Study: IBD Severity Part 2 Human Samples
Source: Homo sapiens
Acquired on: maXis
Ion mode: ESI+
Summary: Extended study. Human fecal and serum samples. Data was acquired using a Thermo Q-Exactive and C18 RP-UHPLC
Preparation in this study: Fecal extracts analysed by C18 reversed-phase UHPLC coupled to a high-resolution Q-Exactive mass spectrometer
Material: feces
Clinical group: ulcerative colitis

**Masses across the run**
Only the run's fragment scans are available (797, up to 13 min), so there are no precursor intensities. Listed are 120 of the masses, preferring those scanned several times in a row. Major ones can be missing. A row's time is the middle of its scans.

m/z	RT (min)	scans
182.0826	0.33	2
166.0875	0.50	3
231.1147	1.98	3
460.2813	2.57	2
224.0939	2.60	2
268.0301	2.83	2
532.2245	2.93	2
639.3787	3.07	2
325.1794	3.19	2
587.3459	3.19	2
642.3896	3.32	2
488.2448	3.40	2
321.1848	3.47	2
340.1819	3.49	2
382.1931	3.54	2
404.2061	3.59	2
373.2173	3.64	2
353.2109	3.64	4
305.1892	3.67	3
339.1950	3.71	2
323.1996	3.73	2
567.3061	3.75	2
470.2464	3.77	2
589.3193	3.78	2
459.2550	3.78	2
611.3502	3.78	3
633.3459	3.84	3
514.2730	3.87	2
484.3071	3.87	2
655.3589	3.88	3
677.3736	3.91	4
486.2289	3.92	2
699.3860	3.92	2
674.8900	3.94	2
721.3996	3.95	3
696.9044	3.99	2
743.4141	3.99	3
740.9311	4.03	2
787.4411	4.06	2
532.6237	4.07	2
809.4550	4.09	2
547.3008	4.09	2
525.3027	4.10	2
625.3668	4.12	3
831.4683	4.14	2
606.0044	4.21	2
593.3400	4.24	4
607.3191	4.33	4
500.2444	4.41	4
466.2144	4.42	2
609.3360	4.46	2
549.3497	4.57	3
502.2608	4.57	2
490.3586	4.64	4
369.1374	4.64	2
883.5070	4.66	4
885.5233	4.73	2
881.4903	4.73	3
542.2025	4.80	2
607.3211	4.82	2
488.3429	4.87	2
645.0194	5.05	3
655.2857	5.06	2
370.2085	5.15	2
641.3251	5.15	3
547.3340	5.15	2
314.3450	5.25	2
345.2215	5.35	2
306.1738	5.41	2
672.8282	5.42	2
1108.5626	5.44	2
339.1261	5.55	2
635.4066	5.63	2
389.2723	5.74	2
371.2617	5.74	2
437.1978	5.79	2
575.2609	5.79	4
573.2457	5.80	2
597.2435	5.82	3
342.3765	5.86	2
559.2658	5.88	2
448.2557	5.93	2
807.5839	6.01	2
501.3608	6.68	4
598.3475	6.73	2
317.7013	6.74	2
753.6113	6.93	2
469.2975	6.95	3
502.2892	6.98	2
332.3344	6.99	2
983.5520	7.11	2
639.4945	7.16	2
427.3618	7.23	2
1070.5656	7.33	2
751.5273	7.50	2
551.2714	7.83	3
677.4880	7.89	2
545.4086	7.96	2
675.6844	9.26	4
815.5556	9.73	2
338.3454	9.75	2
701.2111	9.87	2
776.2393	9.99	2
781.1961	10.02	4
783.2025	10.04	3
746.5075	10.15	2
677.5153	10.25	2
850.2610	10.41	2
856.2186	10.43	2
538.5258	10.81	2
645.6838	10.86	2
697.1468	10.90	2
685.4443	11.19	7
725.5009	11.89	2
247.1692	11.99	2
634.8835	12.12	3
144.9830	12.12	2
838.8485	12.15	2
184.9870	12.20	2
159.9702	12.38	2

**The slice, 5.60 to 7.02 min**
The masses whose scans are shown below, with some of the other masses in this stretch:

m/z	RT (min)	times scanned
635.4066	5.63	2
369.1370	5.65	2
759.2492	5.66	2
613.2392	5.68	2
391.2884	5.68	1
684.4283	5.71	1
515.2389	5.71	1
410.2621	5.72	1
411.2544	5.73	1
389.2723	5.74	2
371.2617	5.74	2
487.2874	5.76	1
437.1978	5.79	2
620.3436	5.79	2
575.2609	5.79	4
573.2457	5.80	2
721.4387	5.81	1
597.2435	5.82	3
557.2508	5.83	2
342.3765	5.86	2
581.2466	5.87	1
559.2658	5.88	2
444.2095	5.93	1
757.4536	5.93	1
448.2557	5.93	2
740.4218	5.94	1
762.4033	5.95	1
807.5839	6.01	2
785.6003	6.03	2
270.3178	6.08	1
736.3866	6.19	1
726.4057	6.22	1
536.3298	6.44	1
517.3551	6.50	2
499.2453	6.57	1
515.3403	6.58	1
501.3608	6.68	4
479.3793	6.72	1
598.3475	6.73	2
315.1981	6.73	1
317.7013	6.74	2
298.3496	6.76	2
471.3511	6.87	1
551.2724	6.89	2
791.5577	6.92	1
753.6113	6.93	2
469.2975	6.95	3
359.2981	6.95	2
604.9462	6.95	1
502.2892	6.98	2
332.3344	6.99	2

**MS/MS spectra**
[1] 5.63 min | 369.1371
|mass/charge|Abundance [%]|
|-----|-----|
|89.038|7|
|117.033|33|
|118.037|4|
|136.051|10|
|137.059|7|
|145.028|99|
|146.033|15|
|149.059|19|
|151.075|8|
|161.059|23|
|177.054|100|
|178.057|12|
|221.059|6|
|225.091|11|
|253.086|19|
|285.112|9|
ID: [M+H]+ of C21H20O6, probably curcumin, COc1cc(C=CC(=O)CC(=O)C=Cc2ccc(O)c(OC)c2)ccc1O. Likely class: Diarylheptanoids. A better scan would help confirm this.
Possible structures for C21H20O6 [M+H]+ (probability): curcumin, COc1cc(C=CC(=O)CC(=O)C=Cc2ccc(O)c(OC)c2)ccc1O (0.81) | not listed (0.19)
Peak assignments: 89.038: C7H5+ | 117.033: C8H5O+ | 137.059: C8H9O2+ | 145.028: C9H5O2+ | 149.059: C9H9O2+ (piece *C=Cc1ccc(O)c(OC)c1) | 151.075: C9H11O2+ (piece *C=Cc1ccc(O)c(OC)c1) | 161.059: C10H9O2+ | 177.054: C10H9O3+ feruloyl acylium | 221.059: C15H9O2+ | 225.091: C15H13O2+ | 253.086: C16H13O3+ | 285.112: C17H17O4+ loss of C4H4O2

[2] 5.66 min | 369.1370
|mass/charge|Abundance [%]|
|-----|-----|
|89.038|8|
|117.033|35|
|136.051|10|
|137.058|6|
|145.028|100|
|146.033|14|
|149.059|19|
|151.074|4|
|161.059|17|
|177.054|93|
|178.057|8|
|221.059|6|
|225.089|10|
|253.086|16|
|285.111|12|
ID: [M+H]+ of C21H20O6; best candidate, uncertain: curcumin, COc1cc(C=CC(=O)CC(=O)C=Cc2ccc(O)c(OC)c2)ccc1O. Likely class: Diarylheptanoids.
Possible structures for C21H20O6 [M+H]+ (probability): curcumin, COc1cc(C=CC(=O)CC(=O)C=Cc2ccc(O)c(OC)c2)ccc1O (0.53) | not listed (0.47)
Peak assignments: 89.038: C7H5+ | 117.033: C8H5O+ | 137.058: C8H9O2+ | 145.028: C9H5O2+ | 149.059: C9H9O2+ | 151.074: C9H11O2+ | 161.059: C10H9O2+ | 177.054: C10H9O3+ | 221.059: C15H9O2+ | 225.089: C15H13O2+ | 253.086: C16H13O3+ | 285.111: C17H17O4+ loss of C4H4O2

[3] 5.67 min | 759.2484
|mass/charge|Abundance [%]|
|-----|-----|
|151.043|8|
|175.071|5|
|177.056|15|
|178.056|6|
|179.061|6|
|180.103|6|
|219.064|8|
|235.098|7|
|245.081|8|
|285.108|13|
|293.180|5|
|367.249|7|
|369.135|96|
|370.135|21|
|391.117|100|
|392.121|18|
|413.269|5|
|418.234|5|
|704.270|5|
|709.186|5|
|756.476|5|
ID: Elutes with scan 1, and together they fit one molecule, C21H20O6, as [M+H]+ there and [2M+Na]+ here. So this ion is probably C42H40NaO12+.
Peak assignments: 175.071: C9H12NaO2+ | 235.098: C13H15O4+ | 245.081: C14H13O4+

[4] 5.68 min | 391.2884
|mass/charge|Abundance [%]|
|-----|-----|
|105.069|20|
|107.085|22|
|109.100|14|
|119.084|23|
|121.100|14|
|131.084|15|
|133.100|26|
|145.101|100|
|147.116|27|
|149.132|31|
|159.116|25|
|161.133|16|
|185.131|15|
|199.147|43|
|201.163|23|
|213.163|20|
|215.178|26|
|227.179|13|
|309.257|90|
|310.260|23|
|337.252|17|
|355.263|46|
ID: [M+H]+ of C24H38O4; best candidate, uncertain: 12-Ketolithocholic acid, CC(CCC(=O)O)C1CCC2C3CCC4CC(O)CCC4(C)C3CC(=O)C12C. Likely class: Steroids and steroid derivatives.
Possible structures for C24H38O4 [M+H]+ (probability): 12-Ketolithocholic acid, CC(CCC(=O)O)C1CCC2C3CCC4CC(O)CCC4(C)C3CC(=O)C12C (0.56) | CC(CC(O)C(=O)O)C1CCC2C3CCC4CCCCC4(C)C3CC(=O)C12C (0.05) | 7beta-Hydroxy-12-oxo-5beta-cholan-24-oic Acid, CC(CCC(=O)O)C1CCC2C3C(O)CC4CCCCC4(C)C3CC(=O)C12C (0.04) | not listed (0.35)
Peak assignments: 105.069: C8H9+ | 107.085: C8H11+ | 109.100: C8H13+ | 119.084: C9H11+ | 121.100: C9H13+ | 131.084: C10H11+ | 133.100: C10H13+ | 145.101: C11H13+ | 147.116: C11H15+ | 149.132: C11H17+ | 159.116: C12H15+ | 161.133: C12H17+ | 185.131: C14H17+ | 199.147: C15H19+ | 201.163: C15H21+ | 213.163: C16H21+ | 215.178: C16H23+ | 227.179: C17H23+ | 309.257: C23H33+ | 337.252: C24H33O+ loss of 3 H2O | 355.263: C24H35O2+ loss of 2 H2O

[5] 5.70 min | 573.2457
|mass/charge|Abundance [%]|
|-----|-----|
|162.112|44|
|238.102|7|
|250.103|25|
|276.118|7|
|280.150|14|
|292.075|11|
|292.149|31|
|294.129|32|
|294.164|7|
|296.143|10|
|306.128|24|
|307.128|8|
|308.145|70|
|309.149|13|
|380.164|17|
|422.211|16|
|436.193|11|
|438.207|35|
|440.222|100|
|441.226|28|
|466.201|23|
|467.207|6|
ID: C33H34FN2O6+; most likely C33H33FN2O6 as [M+H]+. No structure assigned.
Peak assignments: 162.112: C7H16NO3+ | 238.102: C16H13FN+ | 250.103: C17H13FN+ | 276.118: C19H15FN+ | 294.164: C20H21FN+

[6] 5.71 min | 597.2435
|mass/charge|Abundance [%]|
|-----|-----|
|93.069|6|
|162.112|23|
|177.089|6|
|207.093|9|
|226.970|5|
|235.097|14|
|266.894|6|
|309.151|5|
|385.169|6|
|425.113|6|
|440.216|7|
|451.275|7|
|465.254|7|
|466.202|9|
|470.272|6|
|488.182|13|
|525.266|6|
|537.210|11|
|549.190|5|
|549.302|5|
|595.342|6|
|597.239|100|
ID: [M+Na]+ of C33H35FN2O6; best candidate, uncertain: para-Hydroxyatorvastatin, CC(C)c1c(C(=O)Nc2ccc(O)cc2)c(-c2ccccc2)c(-c2ccc(F)cc2)n1CCC(O)CC(O)CC(=O)O. This ion alone may not settle the call.
Peak assignments: 162.112: C7H16NO3+ | 207.093: C11H12FN2O+ | 451.275: C31H35N2O+ | 537.210: C31H31FN2NaO4+ loss of C2H4O2 | 597.239: C33H35FN2NaO6+ precursor

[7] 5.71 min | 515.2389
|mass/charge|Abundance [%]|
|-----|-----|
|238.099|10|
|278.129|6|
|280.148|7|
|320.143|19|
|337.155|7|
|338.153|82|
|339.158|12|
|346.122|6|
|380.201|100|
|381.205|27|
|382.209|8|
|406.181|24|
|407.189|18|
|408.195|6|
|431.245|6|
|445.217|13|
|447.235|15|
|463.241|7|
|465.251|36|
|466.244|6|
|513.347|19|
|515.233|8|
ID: Ion formula probably C31H32FN2O4+.
Possible structures for C31H31FN2O4 [M+H]+ (probability): CC(C)c1c(C(=O)Nc2ccc(O)cc2)c(-c2ccccc2)c(-c2ccc(F)cc2)n1CCCCC(=O)O (in silico) (0.20) | not listed (0.80)
Peak assignments: 280.148: C19H19FN+ | 346.122: C22H17FNO2+ | 407.189: C28H24FN2+ | 445.217: C29H30FO3+ loss of C2H2N2O | 447.235: C29H32FO3+ loss of C2N2O | 515.233: C31H32FN2O4+ precursor

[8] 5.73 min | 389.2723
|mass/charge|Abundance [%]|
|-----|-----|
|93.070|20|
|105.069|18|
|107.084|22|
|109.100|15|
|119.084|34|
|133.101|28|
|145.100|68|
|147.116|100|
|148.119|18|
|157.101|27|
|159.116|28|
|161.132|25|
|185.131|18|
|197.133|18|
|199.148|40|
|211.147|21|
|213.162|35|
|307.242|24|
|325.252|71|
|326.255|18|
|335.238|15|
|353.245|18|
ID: [M+H]+ of C24H36O4; best candidate, uncertain: 3,12-Diketocholanic acid, CC(CCC(=O)O)C1CCC2C3CCC4CC(=O)CCC4(C)C3CC(=O)C12C. Likely class: Steroids and steroid derivatives.
Possible structures for C24H36O4 [M+H]+ (probability): 3,12-Diketocholanic acid, CC(CCC(=O)O)C1CCC2C3CCC4CC(=O)CCC4(C)C3CC(=O)C12C (0.68) | 7,12-Dioxo-5beta-cholan-24-oic acid, CC(CCC(=O)O)C1CCC2C3C(=O)CC4CCCCC4(C)C3CC(=O)C12C (0.03) | not listed (0.29)
Peak assignments: 93.070: C7H9+ | 105.069: C8H9+ | 107.084: C8H11+ | 109.100: C8H13+ | 119.084: C9H11+ | 133.101: C10H13+ | 145.100: C11H13+ | 147.116: C11H15+ | 157.101: C12H13+ | 159.116: C12H15+ | 161.132: C12H17+ | 185.131: C14H17+ | 197.133: C15H17+ | 199.148: C15H19+ | 211.147: C16H19+ | 213.162: C16H21+ | 307.242: C23H31+ | 325.252: C23H33O+ loss of CH2O2 + H2O | 335.238: C24H31O+ loss of 3 H2O | 353.245: C24H33O2+ loss of 2 H2O

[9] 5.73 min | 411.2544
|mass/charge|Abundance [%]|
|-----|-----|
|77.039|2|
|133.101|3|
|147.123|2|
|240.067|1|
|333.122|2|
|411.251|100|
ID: Elutes with scan 8, and the two masses fit one molecule, C24H36O4, as [M+H]+ there and [M+Na]+ here. The ion is then C24H36NaO4+.

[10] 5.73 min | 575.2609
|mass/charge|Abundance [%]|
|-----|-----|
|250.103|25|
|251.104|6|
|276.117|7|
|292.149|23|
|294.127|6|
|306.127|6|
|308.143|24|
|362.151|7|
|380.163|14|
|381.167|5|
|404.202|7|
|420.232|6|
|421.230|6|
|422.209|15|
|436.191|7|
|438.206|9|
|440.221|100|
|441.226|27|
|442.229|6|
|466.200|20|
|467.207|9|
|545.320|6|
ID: Comes out with scan 6, and the two masses fit one molecule, C33H35FN2O6, as [M+Na]+ there and [M+H]+ here. The ion is then C33H36FN2O6+.
Possible structures for C33H35FN2O6 [M+H]+ (probability): CC(C)C1(C(=O)Nc2ccccc2)C(=O)N(CCC(O)CC(O)CC(=O)O)C(c2ccc(F)cc2)=C1c1ccccc1 (0.25) | CC(C)c1c(C(=O)Nc2ccccc2)c(-c2ccccc2O)c(-c2ccc(F)cc2)n1CCC(O)CC(O)CC(=O)O (in silico) (0.03) | not listed (0.72)
Peak assignments: 250.103: C17H13FN+ | 276.117: C19H15FN+ | 467.207: C30H28FN2O2+

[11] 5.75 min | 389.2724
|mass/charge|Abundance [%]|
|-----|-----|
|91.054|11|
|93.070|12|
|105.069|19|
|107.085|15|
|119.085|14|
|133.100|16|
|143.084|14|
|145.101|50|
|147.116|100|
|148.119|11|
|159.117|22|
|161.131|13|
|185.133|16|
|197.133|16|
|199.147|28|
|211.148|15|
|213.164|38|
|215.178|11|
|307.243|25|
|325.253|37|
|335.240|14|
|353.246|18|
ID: [M+H]+ of C24H36O4; best candidate, uncertain: 3,12-Diketocholanic acid, CC(CCC(=O)O)C1CCC2C3CCC4CC(=O)CCC4(C)C3CC(=O)C12C. Likely class: Steroids and steroid derivatives.
Possible structures for C24H36O4 [M+H]+ (probability): 3,12-Diketocholanic acid, CC(CCC(=O)O)C1CCC2C3CCC4CC(=O)CCC4(C)C3CC(=O)C12C (0.67) | 7,12-Dioxo-5beta-cholan-24-oic acid, CC(CCC(=O)O)C1CCC2C3C(=O)CC4CCCCC4(C)C3CC(=O)C12C (0.03) | not listed (0.30)
Peak assignments: 91.054: C7H7+ | 93.070: C7H9+ | 105.069: C8H9+ | 107.085: C8H11+ | 119.085: C9H11+ | 133.100: C10H13+ | 143.084: C11H11+ | 145.101: C11H13+ | 147.116: C11H15+ | 159.117: C12H15+ | 161.131: C12H17+ | 185.133: C14H17+ | 197.133: C15H17+ | 199.147: C15H19+ | 211.148: C16H19+ | 213.164: C16H21+ | 215.178: C16H23+ | 307.243: C23H31+ | 325.253: C23H33O+ loss of CH2O2 + H2O | 353.246: C24H33O2+ loss of 2 H2O

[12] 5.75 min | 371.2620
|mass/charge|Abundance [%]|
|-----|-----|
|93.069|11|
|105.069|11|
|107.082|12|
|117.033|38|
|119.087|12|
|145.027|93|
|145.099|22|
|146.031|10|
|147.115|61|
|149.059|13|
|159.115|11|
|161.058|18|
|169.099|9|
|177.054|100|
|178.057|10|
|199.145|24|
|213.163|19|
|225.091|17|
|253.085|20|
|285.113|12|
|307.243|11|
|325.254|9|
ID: Appears at about the same time as scan 8, and together they fit one molecule, C24H36O4, as [M+H]+ there and [M+H-H2O]+ here. [M+H-H2O]+ of C24H36O4; best candidate, uncertain: 3,12-Diketocholanic acid, CC(CCC(=O)O)C1CCC2C3CCC4CC(=O)CCC4(C)C3CC(=O)C12C. A better scan would help confirm this.
Possible structures for C24H36O4 [M+H-H2O]+ (probability): 3,12-Diketocholanic acid, CC(CCC(=O)O)C1CCC2C3CCC4CC(=O)CCC4(C)C3CC(=O)C12C (0.55) | 7,12-Dioxo-5beta-cholan-24-oic acid, CC(CCC(=O)O)C1CCC2C3C(=O)CC4CCCCC4(C)C3CC(=O)C12C (0.03) | not listed (0.42)
Peak assignments: 93.069: C7H9+ | 105.069: C8H9+ | 117.033: C8H5O+ | 145.027: C9H5O2+ | 145.099: C11H13+ | 147.115: C11H15+ | 149.059: C9H9O2+ | 159.115: C12H15+ | 161.058: C10H9O2+ | 169.099: C13H13+ | 177.054: C10H9O3+ | 199.145: C15H19+ | 213.163: C16H21+ | 307.243: C23H31+ loss of CH2O2 + H2O | 325.254: C23H33O+ loss of CH2O2

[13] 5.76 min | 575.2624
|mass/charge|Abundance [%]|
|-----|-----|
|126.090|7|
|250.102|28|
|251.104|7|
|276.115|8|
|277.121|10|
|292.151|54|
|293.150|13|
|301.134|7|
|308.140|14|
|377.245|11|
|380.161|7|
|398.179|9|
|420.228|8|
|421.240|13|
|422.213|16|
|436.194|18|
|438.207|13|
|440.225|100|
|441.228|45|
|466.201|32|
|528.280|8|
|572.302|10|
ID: Comes out with scan 6, and the two masses fit one molecule, C33H35FN2O6, as [M+Na]+ there and [M+H]+ here. Likely para-Hydroxyatorvastatin, CC(C)c1c(C(=O)Nc2ccc(O)cc2)c(-c2ccccc2)c(-c2ccc(F)cc2)n1CCC(O)CC(O)CC(=O)O or a close isomer (C33H35FN2O6, [M+H]+). Likely class: Pyrroles.
Peak assignments: 126.090: C7H12NO+ | 250.102: C17H13FN+ | 276.115: C19H15FN+

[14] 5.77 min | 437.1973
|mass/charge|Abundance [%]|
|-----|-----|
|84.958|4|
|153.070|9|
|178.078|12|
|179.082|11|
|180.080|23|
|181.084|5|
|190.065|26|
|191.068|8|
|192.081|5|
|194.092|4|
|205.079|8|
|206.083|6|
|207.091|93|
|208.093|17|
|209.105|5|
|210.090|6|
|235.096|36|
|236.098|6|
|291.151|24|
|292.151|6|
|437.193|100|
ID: Ion formula probably C24H30NaO6+. A better scan would help confirm this.

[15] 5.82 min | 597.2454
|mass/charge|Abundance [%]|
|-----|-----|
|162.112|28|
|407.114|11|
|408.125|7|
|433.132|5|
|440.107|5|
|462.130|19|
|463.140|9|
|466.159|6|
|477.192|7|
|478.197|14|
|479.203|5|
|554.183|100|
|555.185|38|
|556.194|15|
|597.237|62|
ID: Comes out with scan 13, and together they fit one molecule, C33H35FN2O6, as [M+H]+ there and [M+Na]+ here. The ion is then C33H35FN2NaO6+.
Peak assignments: 162.112: C7H16NO3+ | 407.114: C24H17FN2NaO2+ | 597.237: C33H35FN2NaO6+ precursor

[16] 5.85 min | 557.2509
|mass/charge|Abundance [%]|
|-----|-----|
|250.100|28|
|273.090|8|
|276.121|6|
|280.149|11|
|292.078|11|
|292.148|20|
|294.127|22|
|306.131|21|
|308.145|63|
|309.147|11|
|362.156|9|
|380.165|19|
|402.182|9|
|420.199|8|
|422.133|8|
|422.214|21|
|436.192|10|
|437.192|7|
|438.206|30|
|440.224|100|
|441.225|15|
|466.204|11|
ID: Appears at about the same time as scan 13, and together they fit one molecule, C33H35FN2O6, as [M+H]+ there and [M+H-H2O]+ here. That would make the ion C33H34FN2O5+.
Possible structures for C33H33FN2O5 [M+H]+ (probability): CC(C)c1c(C(=O)Nc2ccccc2)c(-c2ccccc2)c(-c2ccc(F)cc2)n1CCC(O)CC(=O)CC(=O)O (0.06) | O-Hydroxyatorvastatin lactone, CC(C)c1c(C(=O)Nc2ccccc2O)c(-c2ccccc2)c(-c2ccc(F)cc2)n1CCC1CC(O)CC(=O)O1 (0.04) | P-Hydroxyatorvastatin lactone, CC(C)c1c(C(=O)Nc2ccc(O)cc2)c(-c2ccccc2)c(-c2ccc(F)cc2)n1CCC1CC(O)CC(=O)O1 (0.04) | not listed (0.86)
Peak assignments: 250.100: C17H13FN+ | 280.149: C19H19FN+ | 292.078: C18H11FNO2+ | 292.148: C20H19FN+ | 306.131: C16H20NO5+ | 437.192: C30H26FO2+ | 466.204: C27H29FNO5+ loss of C6H5N

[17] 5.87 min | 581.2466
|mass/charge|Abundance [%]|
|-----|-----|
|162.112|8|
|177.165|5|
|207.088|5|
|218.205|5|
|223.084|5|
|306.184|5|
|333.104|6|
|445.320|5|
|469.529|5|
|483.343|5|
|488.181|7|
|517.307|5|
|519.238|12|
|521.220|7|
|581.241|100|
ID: Ion formula probably C33H35FN2NaO5+.
Peak assignments: 162.112: C7H16NO3+ | 177.165: C10H22FO+ | 519.238: C32H33FN2NaO2+ loss of CH2O3 | 581.241: C33H35FN2NaO5+ precursor

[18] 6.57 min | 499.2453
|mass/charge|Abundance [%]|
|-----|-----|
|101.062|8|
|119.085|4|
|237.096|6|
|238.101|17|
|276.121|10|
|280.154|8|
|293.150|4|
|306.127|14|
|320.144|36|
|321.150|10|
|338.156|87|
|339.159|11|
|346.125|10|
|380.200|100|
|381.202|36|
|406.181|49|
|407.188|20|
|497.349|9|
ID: [M+H]+ of C31H31FN2O3; best candidate, uncertain: CC(C)c1c(C(=O)Nc2ccccc2)c(-c2ccccc2)c(-c2ccc(F)cc2)n1CCCCC(=O)O. A better scan would help confirm this.
Possible structures for C31H31FN2O3 [M+H]+ (probability): CC(C)c1c(C(=O)Nc2ccccc2)c(-c2ccccc2)c(-c2ccc(F)cc2)n1CCCCC(=O)O (0.60) | not listed (0.40)
Peak assignments: 238.101: C16H13FN+ | 346.125: C22H17FNO2+ | 407.188: C28H24FN2+ loss of C3H8O3

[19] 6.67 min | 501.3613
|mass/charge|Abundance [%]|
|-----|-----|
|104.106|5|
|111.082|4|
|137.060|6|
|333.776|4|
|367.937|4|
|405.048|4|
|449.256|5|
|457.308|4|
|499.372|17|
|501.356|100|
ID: Ion formula probably C29H50NaO5+. This ion alone may not settle the call.

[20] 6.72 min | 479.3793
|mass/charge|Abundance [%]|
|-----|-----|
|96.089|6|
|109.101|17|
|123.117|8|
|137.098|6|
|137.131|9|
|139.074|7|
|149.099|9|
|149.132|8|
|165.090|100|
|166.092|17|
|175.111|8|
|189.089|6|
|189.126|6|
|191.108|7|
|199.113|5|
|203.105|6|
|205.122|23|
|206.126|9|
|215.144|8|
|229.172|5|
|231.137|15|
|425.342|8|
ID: C29H51O5+; most likely C29H50O5 as [M+H]+. No structure assigned. A better scan would help confirm this.
Possible structures for C29H50O5 [M+H]+ (probability): Cc1c(C)c2c(c(C)c1O)CCC(C)(CCCC(C)CCCC(C)(O)CCC(O)C(C)(C)O)O2 (0.21) | Cc1c(C)c2c(c(C)c1O)CCC(C)(CCCC(CO)CCCC(CO)CCCC(C)CO)O2 (0.07) | CCC(O)C(O)CCC(C)(O)CCCC(C)CCCC1(C)CCc2c(C)c(O)c(C)c(C)c2O1 (0.06) | not listed (0.66)
Peak assignments: 109.101: C8H13+ | 123.117: C9H15+ | 137.131: C10H17+ | 139.074: C8H11O2+ | 149.132: C11H17+ | 165.090: C10H13O2+ | 175.111: C12H15O+ | 189.089: C12H13O2+ | 189.126: C13H17O+ | 203.105: C13H15O2+ | 205.122: C13H17O2+ | 215.144: C15H19O+ | 231.137: C15H19O2+ | 425.342: C29H45O2+ loss of 3 H2O

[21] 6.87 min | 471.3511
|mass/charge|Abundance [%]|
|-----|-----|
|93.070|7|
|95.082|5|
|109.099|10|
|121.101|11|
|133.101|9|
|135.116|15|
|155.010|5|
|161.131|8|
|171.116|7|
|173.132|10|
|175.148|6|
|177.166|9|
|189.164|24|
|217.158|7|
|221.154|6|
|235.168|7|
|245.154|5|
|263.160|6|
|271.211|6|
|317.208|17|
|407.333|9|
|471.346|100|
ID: [M+H]+ of C30H46O4, probably enoxolone, CC1(C(=O)O)CCC2(C)CCC3(C)C(=CC(=O)C4C5(C)CCC(O)C(C)(C)C5CCC43C)C2C1.
Possible structures for C30H46O4 [M+H]+ (probability): enoxolone, CC1(C(=O)O)CCC2(C)CCC3(C)C(=CC(=O)C4C5(C)CCC(O)C(C)(C)C5CCC43C)C2C1 (0.79) | not listed (0.21)
Peak assignments: 93.070: C7H9+ | 109.099: C8H13+ | 121.101: C9H13+ | 133.101: C10H13+ | 135.116: C10H15+ | 161.131: C12H17+ | 171.116: C13H15+ | 173.132: C13H17+ | 175.148: C13H19+ | 189.164: C14H21+ | 217.158: C15H21O+ | 221.154: C14H21O2+ | 235.168: C15H23O2+ | 245.154: C16H21O2+ | 263.160: C16H23O3+ | 317.208: C20H29O3+ | 407.333: C29H43O+ loss of CH2O2 + H2O | 471.346: C30H47O4+ precursor

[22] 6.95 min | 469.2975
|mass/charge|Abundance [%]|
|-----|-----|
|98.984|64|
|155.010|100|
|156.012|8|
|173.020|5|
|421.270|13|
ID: A weak lead: LPG O-16:1, C22H45O8P, [M+H]+.
Peak assignments: 98.984: H4O4P+ | 421.270: C21H42O6P+ loss of CH4O2

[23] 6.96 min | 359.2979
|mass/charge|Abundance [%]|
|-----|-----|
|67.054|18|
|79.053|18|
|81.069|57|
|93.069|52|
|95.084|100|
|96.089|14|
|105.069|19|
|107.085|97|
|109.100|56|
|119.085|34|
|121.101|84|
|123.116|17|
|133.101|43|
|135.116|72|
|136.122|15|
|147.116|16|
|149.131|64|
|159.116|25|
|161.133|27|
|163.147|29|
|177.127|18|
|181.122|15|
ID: [M+H-H2O]+ of C24H40O3; best candidate, uncertain: Lithocholic acid, CC(CCC(=O)O)C1CCC2C3CCC4CC(O)CCC4(C)C3CCC12C. Likely class: Steroids and steroid derivatives.
Possible structures for C24H40O3 [M+H-H2O]+ (probability): Lithocholic acid, CC(CCC(=O)O)C1CCC2C3CCC4CC(O)CCC4(C)C3CCC12C (0.60) | CC(CCC(=O)O)C1CCC2C3CCC4CCCC(O)C4(C)C3CCC12C (0.04) | 7alpha-Hydroxy-5beta-cholan-24-oic Acid, CC(CCC(=O)O)C1CCC2C3C(O)CC4CCCCC4(C)C3CCC12C (0.03) | not listed (0.33)
Peak assignments: 67.054: C5H7+ | 79.053: C6H7+ | 81.069: C6H9+ | 93.069: C7H9+ | 95.084: C7H11+ | 105.069: C8H9+ | 107.085: C8H11+ | 109.100: C8H13+ | 119.085: C9H11+ | 121.101: C9H13+ | 123.116: C9H15+ | 133.101: C10H13+ | 135.116: C10H15+ | 147.116: C11H15+ | 149.131: C11H17+ | 159.116: C12H15+ | 161.133: C12H17+ | 163.147: C12H19+ | 177.127: C12H17O+ | 181.122: C11H17O2+

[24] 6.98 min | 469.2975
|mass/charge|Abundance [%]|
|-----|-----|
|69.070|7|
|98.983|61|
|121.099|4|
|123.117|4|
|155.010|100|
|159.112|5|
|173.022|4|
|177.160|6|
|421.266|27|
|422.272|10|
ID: A weak lead: LPG O-16:1, C22H45O8P, [M+H]+. A better scan would help confirm this.
Peak assignments: 69.070: C5H9+ | 98.983: H4O4P+ | 121.099: C9H13+ | 123.117: C9H15+ | 421.266: C21H42O6P+ loss of CH4O2

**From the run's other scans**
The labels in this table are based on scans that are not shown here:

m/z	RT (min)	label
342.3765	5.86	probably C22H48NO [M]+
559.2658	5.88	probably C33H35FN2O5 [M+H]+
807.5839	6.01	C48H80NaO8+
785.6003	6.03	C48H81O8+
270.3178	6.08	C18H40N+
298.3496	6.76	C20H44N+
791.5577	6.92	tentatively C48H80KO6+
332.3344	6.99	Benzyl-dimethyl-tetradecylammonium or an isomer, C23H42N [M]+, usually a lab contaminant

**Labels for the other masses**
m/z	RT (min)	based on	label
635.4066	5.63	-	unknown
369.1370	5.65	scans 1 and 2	likely curcumin, C21H20O6 [M+H]+
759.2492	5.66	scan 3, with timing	probably [2M+Na]+ of the molecule that gives 369.1370 (likely curcumin)
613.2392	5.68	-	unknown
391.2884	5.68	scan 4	tentatively 12-Ketolithocholic acid, C24H38O4 [M+H]+
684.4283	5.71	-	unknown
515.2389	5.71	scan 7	tentatively C31H32FN2O4+
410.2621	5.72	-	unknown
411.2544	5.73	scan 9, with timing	probably [M+Na]+ of the molecule that gives 389.2723 (tentatively 3,12-Diketocholanic acid)
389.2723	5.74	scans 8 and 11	tentatively 3,12-Diketocholanic acid, C24H36O4 [M+H]+
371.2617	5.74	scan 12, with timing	probably [M+H-H2O]+ of the molecule that gives 389.2723 (tentatively 3,12-Diketocholanic acid)
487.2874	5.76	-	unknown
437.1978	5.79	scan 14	tentatively C24H30NaO6+
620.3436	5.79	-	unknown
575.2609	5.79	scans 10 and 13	likely para-Hydroxyatorvastatin or an isomer, C33H35FN2O6 [M+H]+
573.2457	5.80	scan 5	probably C33H33FN2O6 [M+H]+
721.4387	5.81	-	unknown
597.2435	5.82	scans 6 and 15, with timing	probably [M+Na]+ of the molecule that gives 575.2609 (likely para-Hydroxyatorvastatin or an isomer)
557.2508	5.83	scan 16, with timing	probably [M+H-H2O]+ of the molecule that gives 575.2609 (likely para-Hydroxyatorvastatin or an isomer)
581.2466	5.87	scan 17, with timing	probably [M+Na]+ of the molecule that gives 559.2658 (C33H35FN2O5)
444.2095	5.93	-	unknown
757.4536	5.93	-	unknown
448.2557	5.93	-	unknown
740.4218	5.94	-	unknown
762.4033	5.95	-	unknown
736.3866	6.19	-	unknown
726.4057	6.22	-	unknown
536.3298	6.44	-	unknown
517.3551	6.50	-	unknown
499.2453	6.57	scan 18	tentatively CC(C)c1c(C(=O)Nc2ccccc2)c(-c2ccccc2)c(-c2ccc(F)cc2)n1CCCCC(=O)O, C31H31FN2O3 [M+H]+
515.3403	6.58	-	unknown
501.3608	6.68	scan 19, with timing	probably [M+Na]+ of the molecule that gives 479.3793 (C29H50O5)
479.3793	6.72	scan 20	probably C29H50O5 [M+H]+
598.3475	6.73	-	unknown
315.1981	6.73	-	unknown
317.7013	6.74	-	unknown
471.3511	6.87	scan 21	likely enoxolone, C30H46O4 [M+H]+
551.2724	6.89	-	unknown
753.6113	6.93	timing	probably [2M+H]+ of the molecule that gives 359.2981 (tentatively Lithocholic acid)
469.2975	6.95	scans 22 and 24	tentatively LPG O-16:1, C22H45O8P [M+H]+
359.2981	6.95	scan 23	tentatively Lithocholic acid, C24H40O3 [M+H-H2O]+
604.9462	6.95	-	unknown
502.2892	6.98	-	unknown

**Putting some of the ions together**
- At 5.65 min, 2 masses probably come from one molecule, likely curcumin (C21H20O6): 369.1370 [M+H]+ and 759.2492 [2M+Na]+.
- At 5.74 min, 3 masses probably come from one molecule, tentatively 3,12-Diketocholanic acid (C24H36O4): 389.2723 [M+H]+, 411.2544 [M+Na]+ and 371.2617 [M+H-H2O]+.
- At 5.79 min, 3 masses probably come from one molecule, likely para-Hydroxyatorvastatin or an isomer (C33H35FN2O6): 575.2609 [M+H]+, 597.2435 [M+Na]+ and 557.2508 [M+H-H2O]+.
- At 5.88 min, 2 masses probably come from one molecule, C33H35FN2O5: 559.2658 [M+H]+ and 581.2466 [M+Na]+.
- At 6.72 min, 2 masses probably come from one molecule, C29H50O5: 479.3793 [M+H]+ and 501.3608 [M+Na]+.
- At 6.95 min, 2 masses probably come from one molecule, tentatively Lithocholic acid (C24H40O3): 359.2981 [M+H-H2O]+ and 753.6113 [2M+H]+.